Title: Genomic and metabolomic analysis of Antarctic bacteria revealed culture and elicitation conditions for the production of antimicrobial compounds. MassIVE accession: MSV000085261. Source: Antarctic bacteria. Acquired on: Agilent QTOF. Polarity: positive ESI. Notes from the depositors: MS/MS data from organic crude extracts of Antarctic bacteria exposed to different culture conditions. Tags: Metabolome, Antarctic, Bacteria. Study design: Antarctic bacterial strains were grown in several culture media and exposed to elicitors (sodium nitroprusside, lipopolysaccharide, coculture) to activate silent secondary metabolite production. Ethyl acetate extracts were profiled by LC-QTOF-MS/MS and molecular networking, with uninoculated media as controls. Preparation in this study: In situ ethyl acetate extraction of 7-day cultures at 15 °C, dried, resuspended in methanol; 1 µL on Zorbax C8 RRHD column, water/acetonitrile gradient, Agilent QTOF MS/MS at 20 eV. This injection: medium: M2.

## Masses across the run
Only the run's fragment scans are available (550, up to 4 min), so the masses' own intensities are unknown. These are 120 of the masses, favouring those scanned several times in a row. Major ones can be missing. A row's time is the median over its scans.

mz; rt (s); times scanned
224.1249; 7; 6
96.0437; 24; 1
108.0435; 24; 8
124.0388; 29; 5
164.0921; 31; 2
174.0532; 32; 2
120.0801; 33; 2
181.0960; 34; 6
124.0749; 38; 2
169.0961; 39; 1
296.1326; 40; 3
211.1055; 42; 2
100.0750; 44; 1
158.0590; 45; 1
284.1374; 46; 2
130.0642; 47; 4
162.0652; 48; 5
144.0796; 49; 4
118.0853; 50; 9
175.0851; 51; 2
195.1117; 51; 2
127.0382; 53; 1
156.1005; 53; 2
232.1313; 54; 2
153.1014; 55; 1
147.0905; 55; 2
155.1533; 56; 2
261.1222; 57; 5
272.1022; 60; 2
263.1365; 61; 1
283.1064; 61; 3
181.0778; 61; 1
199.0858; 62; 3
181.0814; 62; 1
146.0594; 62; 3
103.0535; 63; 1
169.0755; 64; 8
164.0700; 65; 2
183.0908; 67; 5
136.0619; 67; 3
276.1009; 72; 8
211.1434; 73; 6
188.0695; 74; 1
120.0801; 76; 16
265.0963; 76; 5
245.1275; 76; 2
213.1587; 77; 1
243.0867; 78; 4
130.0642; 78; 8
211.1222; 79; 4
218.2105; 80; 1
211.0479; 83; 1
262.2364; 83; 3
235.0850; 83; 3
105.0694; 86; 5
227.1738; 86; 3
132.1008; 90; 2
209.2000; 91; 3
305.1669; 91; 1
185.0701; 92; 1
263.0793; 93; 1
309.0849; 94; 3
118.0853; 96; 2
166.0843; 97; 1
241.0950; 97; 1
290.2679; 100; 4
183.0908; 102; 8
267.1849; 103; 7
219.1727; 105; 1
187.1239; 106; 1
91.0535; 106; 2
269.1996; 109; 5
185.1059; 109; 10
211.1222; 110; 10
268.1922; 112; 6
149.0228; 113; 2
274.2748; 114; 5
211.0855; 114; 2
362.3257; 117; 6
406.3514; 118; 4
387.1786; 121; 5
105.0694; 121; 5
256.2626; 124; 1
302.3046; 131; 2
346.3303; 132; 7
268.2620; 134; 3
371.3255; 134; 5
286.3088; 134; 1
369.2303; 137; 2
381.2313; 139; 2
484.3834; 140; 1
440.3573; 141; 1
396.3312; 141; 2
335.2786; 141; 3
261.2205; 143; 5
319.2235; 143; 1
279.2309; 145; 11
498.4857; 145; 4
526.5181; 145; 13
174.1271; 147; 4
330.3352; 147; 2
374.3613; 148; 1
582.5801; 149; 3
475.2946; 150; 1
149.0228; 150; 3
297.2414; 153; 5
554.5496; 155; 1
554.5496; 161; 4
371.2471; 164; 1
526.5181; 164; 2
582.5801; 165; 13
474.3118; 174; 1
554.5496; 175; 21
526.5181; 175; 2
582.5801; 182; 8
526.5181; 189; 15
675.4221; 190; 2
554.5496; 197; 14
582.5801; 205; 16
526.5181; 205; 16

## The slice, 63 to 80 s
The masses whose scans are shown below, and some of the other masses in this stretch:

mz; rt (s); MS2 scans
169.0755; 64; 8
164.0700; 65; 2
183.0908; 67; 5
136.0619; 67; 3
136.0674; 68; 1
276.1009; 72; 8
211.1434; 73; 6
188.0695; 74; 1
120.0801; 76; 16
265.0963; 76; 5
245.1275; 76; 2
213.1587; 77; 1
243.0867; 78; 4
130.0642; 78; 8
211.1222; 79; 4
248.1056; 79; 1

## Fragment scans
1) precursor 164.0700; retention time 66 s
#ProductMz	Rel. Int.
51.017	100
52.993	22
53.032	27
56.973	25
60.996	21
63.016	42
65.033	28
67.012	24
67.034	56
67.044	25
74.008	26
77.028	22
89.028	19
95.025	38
Ion formula probably C9H10NO2+. A better scan would help confirm this. Much of the strong signal is not assigned to this ion.

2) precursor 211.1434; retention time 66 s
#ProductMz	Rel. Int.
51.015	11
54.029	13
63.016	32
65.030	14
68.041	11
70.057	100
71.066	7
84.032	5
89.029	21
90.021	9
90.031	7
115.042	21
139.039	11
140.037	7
Ion formula probably C11H19N2O2+. A better scan would help confirm this. Much of the strong signal is not assigned to this ion.

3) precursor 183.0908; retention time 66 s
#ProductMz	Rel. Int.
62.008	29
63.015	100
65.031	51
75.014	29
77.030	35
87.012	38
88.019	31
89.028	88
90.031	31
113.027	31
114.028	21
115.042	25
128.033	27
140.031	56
Ion formula probably C12H11N2+. A better scan would help confirm this. Much of the strong signal is not assigned to this ion.

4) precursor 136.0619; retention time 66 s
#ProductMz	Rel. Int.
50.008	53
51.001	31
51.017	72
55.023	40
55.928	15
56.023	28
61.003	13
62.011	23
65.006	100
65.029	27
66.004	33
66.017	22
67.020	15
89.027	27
Ion formula probably C5H6N5+. A better scan would help confirm this. Much of the strong signal is not assigned to this ion.

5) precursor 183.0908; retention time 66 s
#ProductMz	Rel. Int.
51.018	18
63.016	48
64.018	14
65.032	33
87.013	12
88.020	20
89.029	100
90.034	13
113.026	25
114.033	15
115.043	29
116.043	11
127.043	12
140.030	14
Ion formula probably C12H11N2+. A better scan would help confirm this. Much of the strong signal is not assigned to this ion.

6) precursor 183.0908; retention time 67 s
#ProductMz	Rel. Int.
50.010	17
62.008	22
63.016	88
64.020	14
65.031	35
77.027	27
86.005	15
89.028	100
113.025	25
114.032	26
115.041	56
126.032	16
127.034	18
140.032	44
Ion formula probably C12H11N2+. A better scan would help confirm this. Much of the strong signal is not assigned to this ion.

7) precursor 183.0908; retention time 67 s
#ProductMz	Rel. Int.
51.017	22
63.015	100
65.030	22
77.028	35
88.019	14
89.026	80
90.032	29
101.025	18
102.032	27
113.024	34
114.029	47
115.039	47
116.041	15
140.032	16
Ion formula probably C12H11N2+. A better scan would help confirm this. Much of the strong signal is not assigned to this ion.

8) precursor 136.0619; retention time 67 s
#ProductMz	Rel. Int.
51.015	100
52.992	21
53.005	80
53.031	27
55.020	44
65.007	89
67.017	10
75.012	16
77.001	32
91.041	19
Ion formula probably C5H6N5+. A better scan would help confirm this. Much of the strong signal is not assigned to this ion.

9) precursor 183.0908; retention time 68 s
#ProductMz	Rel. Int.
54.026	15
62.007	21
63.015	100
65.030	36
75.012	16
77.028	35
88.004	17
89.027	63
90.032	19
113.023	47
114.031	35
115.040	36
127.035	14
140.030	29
Ion formula probably C12H11N2+. A better scan would help confirm this. Much of the strong signal is not assigned to this ion.

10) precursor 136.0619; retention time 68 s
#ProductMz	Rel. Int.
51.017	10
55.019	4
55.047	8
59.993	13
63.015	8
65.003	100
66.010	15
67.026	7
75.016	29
Ion formula probably C5H6N5+. A better scan would help confirm this. Much of the strong signal is not assigned to this ion.

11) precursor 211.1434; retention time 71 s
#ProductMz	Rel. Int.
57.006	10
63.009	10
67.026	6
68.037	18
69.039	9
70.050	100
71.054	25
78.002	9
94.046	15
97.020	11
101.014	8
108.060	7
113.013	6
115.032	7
Ion formula probably C11H19N2O2+. A better scan would help confirm this. Much of the strong signal is not assigned to this ion.

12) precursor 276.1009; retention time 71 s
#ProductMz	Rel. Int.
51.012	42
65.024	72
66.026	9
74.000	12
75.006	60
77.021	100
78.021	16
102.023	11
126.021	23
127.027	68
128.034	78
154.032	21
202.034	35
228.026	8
Fragments with one fitting formula: 75.006 C2H3O3+. Candidate ion formulas, none certain: C10H18N3O4S+ 0.16.

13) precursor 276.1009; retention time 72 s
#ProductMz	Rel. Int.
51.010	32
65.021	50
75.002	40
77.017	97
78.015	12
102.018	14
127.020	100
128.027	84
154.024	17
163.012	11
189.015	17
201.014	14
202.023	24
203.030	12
Fragments with one fitting formula: 102.018 C3H4NO3+. Candidate ion formulas, none certain: C10H18N3O4S+ 0.21.

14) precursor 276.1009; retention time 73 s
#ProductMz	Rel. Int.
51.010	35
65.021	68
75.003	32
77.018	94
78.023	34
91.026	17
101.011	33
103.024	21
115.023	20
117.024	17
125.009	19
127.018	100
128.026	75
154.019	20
No annotation.

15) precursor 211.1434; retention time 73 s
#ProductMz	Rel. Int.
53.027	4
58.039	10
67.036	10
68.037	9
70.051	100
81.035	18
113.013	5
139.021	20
Ion formula probably C11H19N2O2+. A better scan would help confirm this.
Annotated peaks: m/z 81.035 C5H5O+

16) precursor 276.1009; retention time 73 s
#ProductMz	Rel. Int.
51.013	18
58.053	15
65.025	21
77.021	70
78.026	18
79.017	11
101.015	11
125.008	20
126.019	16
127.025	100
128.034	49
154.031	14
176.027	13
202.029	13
Fragments with one fitting formula: 126.019 C5H4NO3+, 77.021 C2H5O3+. Candidate ion formulas, none certain: C10H18N3O4S+ 0.14.

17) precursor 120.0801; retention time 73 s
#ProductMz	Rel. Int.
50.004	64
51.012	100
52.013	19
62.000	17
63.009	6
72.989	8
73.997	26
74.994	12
The ion is C8H10N+. A better scan would help confirm this. Much of the strong signal is not assigned to this ion.

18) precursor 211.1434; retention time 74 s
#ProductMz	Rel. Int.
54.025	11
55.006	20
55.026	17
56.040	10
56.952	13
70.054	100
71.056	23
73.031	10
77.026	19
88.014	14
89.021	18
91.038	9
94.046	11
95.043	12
Ion formula probably C11H19N2O2+. A better scan would help confirm this. Much of the strong signal is not assigned to this ion.

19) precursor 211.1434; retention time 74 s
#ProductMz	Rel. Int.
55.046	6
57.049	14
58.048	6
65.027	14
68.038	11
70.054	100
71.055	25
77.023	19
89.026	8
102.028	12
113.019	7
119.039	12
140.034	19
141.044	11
Ion formula probably C11H19N2O2+. A better scan would help confirm this. Much of the strong signal is not assigned to this ion.

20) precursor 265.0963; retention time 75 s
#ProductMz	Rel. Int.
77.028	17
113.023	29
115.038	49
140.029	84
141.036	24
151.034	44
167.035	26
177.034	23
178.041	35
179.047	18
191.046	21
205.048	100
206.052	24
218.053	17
The ion is C16H13N2O2+. A better scan would help confirm this. Much of the strong signal is not assigned to this ion.

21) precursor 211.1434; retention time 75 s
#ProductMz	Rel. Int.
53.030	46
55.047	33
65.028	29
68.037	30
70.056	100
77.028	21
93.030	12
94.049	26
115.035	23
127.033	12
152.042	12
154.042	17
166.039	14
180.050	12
Ion formula probably C11H19N2O2+. A better scan would help confirm this. Much of the strong signal is not assigned to this ion.

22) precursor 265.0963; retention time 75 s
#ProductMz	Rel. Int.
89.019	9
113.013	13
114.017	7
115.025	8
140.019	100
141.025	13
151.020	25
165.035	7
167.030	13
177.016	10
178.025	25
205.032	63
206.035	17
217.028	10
The ion is C16H13N2O2+. A better scan would help confirm this. Much of the strong signal is not assigned to this ion.

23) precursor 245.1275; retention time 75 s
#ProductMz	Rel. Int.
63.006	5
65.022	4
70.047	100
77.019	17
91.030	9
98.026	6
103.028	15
Ion formula probably C14H17N2O2+. A better scan would help confirm this. Much of the strong signal is not assigned to this ion.

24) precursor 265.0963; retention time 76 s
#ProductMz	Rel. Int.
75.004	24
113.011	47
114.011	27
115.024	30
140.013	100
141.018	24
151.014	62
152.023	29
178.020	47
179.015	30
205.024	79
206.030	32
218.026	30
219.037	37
The ion is C16H13N2O2+. A better scan would help confirm this. Much of the strong signal is not assigned to this ion.

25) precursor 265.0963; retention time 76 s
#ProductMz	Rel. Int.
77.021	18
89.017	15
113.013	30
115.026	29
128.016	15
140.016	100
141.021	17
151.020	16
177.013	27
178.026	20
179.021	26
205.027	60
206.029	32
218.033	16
Ion formula probably C16H13N2O2+. A better scan would help confirm this. Much of the strong signal is not assigned to this ion.

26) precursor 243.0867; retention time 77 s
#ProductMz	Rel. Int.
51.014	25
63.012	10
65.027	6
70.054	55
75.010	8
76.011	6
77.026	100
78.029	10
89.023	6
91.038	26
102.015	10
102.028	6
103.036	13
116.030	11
lumichrome, Cc1cc2nc3[nH]c(=O)[nH]c(=O)c3nc2cc1C; C12H10N4O2, [M+H]+. No standard was run. Class: Pteridines and derivatives. A better scan would help confirm this.
Structure candidates for C12H10N4O2 [M+H]+, most likely first: 0.91 lumichrome, Cc1cc2nc3[nH]c(=O)[nH]c(=O)c3nc2cc1C; 0.09 none of these

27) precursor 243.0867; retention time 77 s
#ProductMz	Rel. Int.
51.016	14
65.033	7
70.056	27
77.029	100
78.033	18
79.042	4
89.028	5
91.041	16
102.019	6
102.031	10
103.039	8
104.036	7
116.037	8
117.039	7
The ion is C12H11N4O2+. A better scan would help confirm this. Much of the strong signal is not assigned to this ion.

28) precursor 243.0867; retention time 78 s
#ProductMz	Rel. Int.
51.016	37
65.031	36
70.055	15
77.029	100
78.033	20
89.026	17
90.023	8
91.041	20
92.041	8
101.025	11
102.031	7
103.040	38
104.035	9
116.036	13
The ion is C12H11N4O2+. A better scan would help confirm this. Much of the strong signal is not assigned to this ion.

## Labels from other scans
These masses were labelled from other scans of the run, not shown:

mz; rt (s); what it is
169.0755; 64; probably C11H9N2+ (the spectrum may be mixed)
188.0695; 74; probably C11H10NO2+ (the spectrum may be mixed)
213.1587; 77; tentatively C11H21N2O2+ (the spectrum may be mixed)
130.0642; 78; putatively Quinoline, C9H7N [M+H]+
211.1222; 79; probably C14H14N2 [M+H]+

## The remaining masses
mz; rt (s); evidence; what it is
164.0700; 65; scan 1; tentatively C9H10NO2+ (the spectrum may be mixed)
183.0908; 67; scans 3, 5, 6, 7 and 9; tentatively C12H11N2+ (the spectrum may be mixed)
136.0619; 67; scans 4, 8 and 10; tentatively C5H6N5+ (the spectrum may be mixed)
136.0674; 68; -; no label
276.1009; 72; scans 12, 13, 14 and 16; no label
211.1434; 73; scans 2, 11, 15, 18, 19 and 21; tentatively C11H19N2O2+ (the spectrum may be mixed)
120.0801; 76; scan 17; probably C8H10N+ (the spectrum may be mixed)
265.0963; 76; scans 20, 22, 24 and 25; probably C16H13N2O2+ (the spectrum may be mixed)
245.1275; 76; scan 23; tentatively C14H17N2O2+ (the spectrum may be mixed)
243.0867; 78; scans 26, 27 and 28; likely lumichrome, C12H10N4O2 [M+H]+
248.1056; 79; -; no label